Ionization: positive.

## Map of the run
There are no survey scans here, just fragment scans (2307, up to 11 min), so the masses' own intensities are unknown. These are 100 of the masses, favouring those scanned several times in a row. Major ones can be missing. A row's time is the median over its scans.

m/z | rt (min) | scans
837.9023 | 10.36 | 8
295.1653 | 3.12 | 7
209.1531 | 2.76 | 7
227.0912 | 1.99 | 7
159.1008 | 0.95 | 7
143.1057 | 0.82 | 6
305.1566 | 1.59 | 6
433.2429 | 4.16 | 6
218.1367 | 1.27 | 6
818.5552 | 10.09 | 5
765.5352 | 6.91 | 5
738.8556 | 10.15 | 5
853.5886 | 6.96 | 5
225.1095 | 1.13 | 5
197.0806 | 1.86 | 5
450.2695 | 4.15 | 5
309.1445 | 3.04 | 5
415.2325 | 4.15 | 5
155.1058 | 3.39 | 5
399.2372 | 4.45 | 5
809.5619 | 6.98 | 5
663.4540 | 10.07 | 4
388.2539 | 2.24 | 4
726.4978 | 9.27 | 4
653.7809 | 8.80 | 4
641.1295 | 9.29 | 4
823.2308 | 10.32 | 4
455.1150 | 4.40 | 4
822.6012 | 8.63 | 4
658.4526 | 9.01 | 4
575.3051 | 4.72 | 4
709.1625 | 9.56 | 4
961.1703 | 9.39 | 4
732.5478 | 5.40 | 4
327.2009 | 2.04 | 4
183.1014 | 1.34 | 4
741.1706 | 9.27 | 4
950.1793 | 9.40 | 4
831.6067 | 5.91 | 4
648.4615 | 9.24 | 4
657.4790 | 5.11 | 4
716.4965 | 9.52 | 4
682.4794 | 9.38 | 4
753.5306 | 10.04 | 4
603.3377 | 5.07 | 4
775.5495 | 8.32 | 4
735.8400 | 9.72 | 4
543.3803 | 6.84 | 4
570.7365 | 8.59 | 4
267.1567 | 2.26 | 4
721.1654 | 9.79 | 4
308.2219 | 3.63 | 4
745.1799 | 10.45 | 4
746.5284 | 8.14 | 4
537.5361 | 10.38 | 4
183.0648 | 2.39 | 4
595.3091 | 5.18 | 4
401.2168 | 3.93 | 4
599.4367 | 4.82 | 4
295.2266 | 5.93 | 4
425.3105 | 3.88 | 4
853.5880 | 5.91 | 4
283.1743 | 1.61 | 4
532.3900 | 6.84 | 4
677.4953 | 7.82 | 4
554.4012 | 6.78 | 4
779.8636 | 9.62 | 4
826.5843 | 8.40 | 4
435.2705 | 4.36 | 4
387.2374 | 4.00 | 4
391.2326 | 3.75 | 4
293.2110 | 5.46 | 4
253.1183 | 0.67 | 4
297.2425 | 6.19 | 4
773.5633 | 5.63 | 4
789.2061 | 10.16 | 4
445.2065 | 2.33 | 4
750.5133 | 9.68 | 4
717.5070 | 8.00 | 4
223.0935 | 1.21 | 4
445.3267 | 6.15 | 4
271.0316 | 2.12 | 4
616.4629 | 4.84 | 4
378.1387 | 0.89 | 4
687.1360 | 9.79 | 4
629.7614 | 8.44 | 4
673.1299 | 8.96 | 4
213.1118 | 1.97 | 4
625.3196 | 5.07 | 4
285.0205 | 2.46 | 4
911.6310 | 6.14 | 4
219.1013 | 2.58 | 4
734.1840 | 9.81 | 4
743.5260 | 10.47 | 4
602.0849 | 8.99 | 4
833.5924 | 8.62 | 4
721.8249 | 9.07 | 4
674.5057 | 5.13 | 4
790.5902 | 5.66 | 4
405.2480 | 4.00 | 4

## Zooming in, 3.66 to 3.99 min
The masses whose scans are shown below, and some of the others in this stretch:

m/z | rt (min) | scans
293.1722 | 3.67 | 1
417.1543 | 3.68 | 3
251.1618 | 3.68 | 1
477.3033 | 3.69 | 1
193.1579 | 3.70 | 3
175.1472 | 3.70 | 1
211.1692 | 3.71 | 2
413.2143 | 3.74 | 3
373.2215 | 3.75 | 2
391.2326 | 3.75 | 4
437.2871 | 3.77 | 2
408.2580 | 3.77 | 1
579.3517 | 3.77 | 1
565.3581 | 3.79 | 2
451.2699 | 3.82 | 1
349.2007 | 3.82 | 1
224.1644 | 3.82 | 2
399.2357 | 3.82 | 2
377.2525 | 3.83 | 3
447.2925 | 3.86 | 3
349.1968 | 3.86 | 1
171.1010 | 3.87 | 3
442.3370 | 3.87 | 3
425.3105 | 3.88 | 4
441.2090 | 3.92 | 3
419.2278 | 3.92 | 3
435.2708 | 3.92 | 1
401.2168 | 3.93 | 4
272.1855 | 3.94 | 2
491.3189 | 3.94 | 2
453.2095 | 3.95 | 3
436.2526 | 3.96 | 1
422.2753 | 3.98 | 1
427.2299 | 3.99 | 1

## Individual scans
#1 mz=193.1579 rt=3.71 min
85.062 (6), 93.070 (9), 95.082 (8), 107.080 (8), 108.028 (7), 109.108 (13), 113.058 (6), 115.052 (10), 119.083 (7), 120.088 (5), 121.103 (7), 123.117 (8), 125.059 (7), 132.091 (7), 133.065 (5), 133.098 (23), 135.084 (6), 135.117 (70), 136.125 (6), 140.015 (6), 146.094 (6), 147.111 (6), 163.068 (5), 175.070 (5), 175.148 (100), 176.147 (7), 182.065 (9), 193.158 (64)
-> The ion is C13H21O+.
Ranked candidates for C13H20O [M+H]+: Ionone, CC(=O)C=CC1C(C)=CCCC1(C)C: 0.44; 1-(3-methyl-6-prop-1-en-2-ylcyclohex-2-en-1-yl)propan-2-one, C=C(C)C1CCC(C)=CC1CC(C)=O: 0.05; other: 0.51
Assigned peaks: 193.158: precursor; 175.148: C13H19+ (loss of H2O); 135.117: C10H15+ (loss of C3H6O); 123.117: C9H15+ (loss of C4H6O); 93.070: C7H9+

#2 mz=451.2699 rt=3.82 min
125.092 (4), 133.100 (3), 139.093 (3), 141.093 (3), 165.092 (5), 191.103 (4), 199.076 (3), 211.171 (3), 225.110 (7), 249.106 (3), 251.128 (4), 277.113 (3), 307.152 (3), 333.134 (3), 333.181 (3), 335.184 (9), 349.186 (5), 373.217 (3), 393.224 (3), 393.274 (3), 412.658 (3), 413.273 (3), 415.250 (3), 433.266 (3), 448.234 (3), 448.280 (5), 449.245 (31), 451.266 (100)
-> Best ion formula, uncertain: C25H39O7+. This scan alone may not settle the call.

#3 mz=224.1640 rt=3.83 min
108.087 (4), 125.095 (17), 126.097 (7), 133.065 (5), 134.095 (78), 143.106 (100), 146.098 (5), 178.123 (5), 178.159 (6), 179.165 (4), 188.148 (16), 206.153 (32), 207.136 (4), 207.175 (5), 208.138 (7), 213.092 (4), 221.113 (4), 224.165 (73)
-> Ion C13H22NO2+, likely [M+H]+ of C13H21NO2; structure open. This scan alone may not settle the call.
Assigned peaks: 224.165: precursor; 206.153: C13H20NO+ (loss of H2O); 178.159: C12H20N+ (loss of CH2O2); 178.123: C11H16NO+ (loss of C2H6O); 143.106: C8H15O2+ (loss of C5H7N); 125.095: C8H13O+ (loss of C5H9NO)

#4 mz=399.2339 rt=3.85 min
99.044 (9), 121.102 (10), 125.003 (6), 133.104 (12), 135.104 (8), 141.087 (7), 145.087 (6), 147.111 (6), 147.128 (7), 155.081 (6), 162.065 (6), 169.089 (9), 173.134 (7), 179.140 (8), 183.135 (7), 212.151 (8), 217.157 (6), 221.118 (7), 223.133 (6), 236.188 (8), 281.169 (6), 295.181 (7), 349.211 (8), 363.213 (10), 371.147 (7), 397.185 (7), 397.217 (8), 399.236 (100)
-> Best ion formula, uncertain: C19H36NaO7+. This ion alone may not settle the call.

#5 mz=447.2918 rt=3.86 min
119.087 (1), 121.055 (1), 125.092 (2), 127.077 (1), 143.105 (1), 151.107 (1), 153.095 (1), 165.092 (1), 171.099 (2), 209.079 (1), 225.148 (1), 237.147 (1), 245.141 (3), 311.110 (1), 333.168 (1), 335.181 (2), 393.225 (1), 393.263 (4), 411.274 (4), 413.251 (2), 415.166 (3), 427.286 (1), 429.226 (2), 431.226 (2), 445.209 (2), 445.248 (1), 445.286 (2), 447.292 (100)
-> Best ion formula, uncertain: C21H44NaO8+. This ion alone may not settle the call.

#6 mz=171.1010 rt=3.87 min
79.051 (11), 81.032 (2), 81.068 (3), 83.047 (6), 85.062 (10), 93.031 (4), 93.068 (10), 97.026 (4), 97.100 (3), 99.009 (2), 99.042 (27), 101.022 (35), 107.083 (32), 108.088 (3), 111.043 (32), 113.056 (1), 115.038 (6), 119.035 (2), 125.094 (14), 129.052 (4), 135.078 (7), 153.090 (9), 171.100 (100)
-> Best ion formula, uncertain: C9H15O3+. This scan alone may not settle the call.

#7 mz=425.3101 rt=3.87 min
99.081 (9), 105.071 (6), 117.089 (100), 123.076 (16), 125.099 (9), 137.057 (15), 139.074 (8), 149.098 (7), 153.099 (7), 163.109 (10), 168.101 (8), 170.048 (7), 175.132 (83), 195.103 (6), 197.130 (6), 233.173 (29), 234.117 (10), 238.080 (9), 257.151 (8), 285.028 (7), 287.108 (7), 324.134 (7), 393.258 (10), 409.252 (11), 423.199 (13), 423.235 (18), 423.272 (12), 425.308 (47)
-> Best ion formula, uncertain: C21H45O8+.

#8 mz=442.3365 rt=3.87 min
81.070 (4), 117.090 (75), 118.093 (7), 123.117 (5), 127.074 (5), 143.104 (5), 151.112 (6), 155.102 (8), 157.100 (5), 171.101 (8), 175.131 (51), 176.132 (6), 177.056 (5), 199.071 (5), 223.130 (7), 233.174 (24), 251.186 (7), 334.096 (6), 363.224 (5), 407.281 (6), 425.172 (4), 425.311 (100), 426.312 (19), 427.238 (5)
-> Best ion formula, uncertain: C21H48NO8+. This scan alone may not settle the call.

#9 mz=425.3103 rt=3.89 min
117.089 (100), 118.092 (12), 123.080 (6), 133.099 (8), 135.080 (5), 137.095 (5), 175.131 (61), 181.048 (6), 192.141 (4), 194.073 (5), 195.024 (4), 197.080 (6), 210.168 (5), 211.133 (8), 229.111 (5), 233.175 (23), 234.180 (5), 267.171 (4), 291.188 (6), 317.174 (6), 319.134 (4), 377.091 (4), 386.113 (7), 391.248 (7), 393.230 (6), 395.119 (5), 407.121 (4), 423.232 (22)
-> Best ion formula, uncertain: C21H45O8+. Some main peaks are unassigned, so the spectrum may be mixed.

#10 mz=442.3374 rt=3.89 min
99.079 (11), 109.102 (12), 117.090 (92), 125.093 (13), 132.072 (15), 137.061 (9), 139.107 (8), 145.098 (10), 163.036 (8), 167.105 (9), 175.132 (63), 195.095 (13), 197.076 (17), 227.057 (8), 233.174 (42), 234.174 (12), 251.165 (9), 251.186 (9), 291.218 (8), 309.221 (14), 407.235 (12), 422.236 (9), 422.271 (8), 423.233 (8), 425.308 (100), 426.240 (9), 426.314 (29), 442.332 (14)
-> [M+NH4]+ of C21H44O8; best candidate, uncertain: PPG (7), CC(O)COC(C)COC(C)COC(C)COC(C)COC(C)COC(C)CO. Likely class: Organooxygen compounds.
Ranked candidates for C21H44O8 [M+NH4]+: PPG (7), CC(O)COC(C)COC(C)COC(C)COC(C)COC(C)COC(C)CO: 0.52; CC(O)COCC(C)OCC(C)OCC(C)OCC(C)OCC(C)OCC(C)O: 0.06; other: 0.42
Assigned peaks: 442.332: precursor; 425.308: C21H45O8+ (loss of NH3); 251.186: C12H27O5+; 233.174: C12H25O4+; 175.132: C9H19O3+; 117.090: C6H13O2+; 99.079: C6H11O+

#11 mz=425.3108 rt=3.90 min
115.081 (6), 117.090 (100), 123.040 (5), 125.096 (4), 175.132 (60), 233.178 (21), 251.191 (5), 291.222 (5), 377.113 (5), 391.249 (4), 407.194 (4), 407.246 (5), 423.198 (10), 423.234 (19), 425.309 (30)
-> Elutes with scan 10, and the two masses fit one molecule, C21H44O8, as [M+NH4]+ there and [M+H]+ here. [M+H]+ of C21H44O8, probably PPG (7), CC(O)COC(C)COC(C)COC(C)COC(C)COC(C)COC(C)CO. Likely class: Organooxygen compounds.
Ranked candidates for C21H44O8 [M+H]+: PPG (7), CC(O)COC(C)COC(C)COC(C)COC(C)COC(C)COC(C)CO: 0.82; CC(O)COCC(C)OCC(C)OCC(C)OCC(C)OCC(C)OCC(C)O: 0.09; other: 0.09
Assigned peaks: 425.309: precursor; 175.132: C9H19O3+; 125.096: C8H13O+; 117.090: C6H13O2+

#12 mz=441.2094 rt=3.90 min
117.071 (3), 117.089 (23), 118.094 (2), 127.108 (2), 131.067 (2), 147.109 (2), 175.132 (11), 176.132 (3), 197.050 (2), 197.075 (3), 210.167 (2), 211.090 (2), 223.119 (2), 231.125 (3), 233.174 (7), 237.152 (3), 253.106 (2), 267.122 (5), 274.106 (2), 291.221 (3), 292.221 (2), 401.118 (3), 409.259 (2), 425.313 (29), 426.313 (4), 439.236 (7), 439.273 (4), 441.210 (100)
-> Best ion formula, uncertain: C20H34NaO9+. This ion alone may not settle the call.

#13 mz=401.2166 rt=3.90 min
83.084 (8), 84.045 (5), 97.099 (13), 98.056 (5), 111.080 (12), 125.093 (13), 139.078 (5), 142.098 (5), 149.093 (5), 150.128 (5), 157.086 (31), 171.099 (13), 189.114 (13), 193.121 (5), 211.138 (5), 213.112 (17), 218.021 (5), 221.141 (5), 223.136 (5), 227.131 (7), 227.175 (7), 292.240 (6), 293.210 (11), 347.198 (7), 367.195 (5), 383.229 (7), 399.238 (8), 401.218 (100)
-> Best ion formula, uncertain: C20H33O8+.

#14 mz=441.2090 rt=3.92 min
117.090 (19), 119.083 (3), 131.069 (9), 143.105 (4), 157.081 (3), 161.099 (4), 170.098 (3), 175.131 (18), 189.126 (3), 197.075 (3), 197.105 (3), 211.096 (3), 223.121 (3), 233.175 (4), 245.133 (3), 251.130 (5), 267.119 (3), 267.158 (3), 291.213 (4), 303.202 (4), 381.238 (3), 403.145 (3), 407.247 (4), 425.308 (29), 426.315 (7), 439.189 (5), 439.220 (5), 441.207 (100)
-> Best ion formula, uncertain: C20H34NaO9+. This ion alone may not settle the call.

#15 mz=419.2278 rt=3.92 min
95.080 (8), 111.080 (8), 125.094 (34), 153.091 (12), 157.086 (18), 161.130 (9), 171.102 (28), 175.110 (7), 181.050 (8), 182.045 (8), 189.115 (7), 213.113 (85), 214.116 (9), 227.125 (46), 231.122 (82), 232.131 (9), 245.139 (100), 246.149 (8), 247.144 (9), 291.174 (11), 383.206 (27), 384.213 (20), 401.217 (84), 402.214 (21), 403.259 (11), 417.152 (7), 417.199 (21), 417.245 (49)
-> Best ion formula, uncertain: C21H31N4O5+. This scan alone may not settle the call.
Assigned peaks: 401.217: C21H29N4O4+ (loss of H2O); 383.206: C21H27N4O3+ (loss of 2 H2O); 246.149: C15H20NO2+; 245.139: C13H17N4O+; 231.122: C11H19O5+; 227.125: C10H17N3O3+•; 213.113: C12H13N4+; 182.045: C8H8NO4+; 157.086: C8H13O3+; 153.091: C9H13O2+; 111.080: C7H11O+

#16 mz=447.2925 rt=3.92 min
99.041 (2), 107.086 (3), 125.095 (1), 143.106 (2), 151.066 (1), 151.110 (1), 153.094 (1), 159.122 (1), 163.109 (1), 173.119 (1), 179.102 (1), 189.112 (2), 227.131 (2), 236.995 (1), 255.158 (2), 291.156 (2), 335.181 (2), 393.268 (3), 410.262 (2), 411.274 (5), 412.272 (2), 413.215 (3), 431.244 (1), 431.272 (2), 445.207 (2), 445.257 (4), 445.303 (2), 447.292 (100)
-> Comes out with scan 11, and the two masses fit one molecule, C21H44O8, as [M+H]+ there and [M+Na]+ here. That would make the ion C21H44NaO8+.

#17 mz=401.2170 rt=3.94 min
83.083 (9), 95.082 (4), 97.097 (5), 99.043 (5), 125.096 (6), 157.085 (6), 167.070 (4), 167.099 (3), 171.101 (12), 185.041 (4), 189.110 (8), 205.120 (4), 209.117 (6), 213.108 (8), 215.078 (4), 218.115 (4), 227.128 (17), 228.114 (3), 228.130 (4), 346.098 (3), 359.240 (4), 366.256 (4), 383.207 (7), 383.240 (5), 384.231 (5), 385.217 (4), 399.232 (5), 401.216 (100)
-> Best ion formula, uncertain: C20H33O8+.

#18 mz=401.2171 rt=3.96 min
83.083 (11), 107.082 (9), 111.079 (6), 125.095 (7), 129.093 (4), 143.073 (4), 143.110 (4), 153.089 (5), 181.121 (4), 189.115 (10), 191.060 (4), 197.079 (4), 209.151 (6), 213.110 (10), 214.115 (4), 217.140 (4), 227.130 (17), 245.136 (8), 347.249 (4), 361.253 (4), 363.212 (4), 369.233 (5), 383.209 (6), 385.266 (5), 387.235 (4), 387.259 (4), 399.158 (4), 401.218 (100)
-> The ion is C20H33O8+. This scan alone may not settle the call.

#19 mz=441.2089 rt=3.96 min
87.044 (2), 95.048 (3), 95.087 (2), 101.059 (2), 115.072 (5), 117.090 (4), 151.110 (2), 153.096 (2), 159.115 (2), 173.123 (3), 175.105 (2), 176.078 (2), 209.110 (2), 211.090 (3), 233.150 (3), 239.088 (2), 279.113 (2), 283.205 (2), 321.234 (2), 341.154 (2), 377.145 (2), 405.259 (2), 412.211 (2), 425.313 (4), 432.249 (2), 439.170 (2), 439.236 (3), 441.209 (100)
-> Best ion formula, uncertain: C20H34NaO9+. This ion alone may not settle the call.

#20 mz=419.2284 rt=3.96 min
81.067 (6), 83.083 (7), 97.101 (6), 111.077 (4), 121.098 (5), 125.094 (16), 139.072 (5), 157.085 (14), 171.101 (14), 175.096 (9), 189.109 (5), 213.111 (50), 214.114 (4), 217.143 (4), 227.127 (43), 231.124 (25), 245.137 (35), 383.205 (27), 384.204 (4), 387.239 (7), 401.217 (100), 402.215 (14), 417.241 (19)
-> Best ion formula, uncertain: C20H35O9+.
Assigned peaks: 401.217: C20H33O8+ (loss of H2O); 383.205: C20H31O7+ (loss of 2 H2O); 245.137: C12H21O5+; 227.127: C12H19O4+; 217.143: C11H21O4+; 213.111: C11H17O4+; 175.096: C8H15O4+; 171.101: C9H15O3+; 157.085: C8H13O3+; 97.101: C7H13+

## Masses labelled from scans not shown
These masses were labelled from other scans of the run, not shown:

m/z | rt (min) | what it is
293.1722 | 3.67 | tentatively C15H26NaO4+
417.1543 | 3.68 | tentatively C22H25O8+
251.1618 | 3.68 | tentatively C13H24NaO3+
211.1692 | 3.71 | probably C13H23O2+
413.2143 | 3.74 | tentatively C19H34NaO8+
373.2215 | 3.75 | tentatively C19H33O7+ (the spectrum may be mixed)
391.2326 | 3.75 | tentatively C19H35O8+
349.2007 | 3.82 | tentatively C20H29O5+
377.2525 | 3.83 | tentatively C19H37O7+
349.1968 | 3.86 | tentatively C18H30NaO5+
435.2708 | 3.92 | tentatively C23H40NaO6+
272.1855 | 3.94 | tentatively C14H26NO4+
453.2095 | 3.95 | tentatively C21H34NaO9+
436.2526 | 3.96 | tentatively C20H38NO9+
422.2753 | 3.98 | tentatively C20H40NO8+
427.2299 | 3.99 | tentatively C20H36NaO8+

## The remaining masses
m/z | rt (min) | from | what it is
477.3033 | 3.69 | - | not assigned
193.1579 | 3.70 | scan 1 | C13H21O+
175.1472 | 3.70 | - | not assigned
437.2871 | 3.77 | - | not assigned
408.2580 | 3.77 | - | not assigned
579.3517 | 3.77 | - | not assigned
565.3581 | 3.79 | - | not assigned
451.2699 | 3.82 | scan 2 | tentatively C25H39O7+
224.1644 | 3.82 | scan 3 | probably C13H21NO2 [M+H]+
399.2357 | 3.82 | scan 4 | tentatively C19H36NaO7+
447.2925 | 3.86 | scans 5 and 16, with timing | probably [M+Na]+ of the molecule that gives 425.3105 (likely PPG (7)), usually a lab contaminant
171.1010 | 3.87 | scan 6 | tentatively C9H15O3+
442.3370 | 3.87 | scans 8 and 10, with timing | probably [M+NH4]+ of the molecule that gives 425.3105 (likely PPG (7)), usually a lab contaminant
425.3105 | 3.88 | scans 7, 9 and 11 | likely PPG (7), C21H44O8 [M+H]+, usually a lab contaminant
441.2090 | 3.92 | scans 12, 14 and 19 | tentatively C20H34NaO9+
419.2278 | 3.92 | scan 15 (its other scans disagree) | tentatively C21H31N4O5+
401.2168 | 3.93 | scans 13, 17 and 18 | tentatively C20H33O8+
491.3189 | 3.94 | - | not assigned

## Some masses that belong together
- At 3.88 min, 3 masses probably come from one molecule, likely PPG (7) (C21H44O8), usually a lab contaminant: 425.3105 [M+H]+, 447.2925 [M+Na]+ and 442.3370 [M+NH4]+.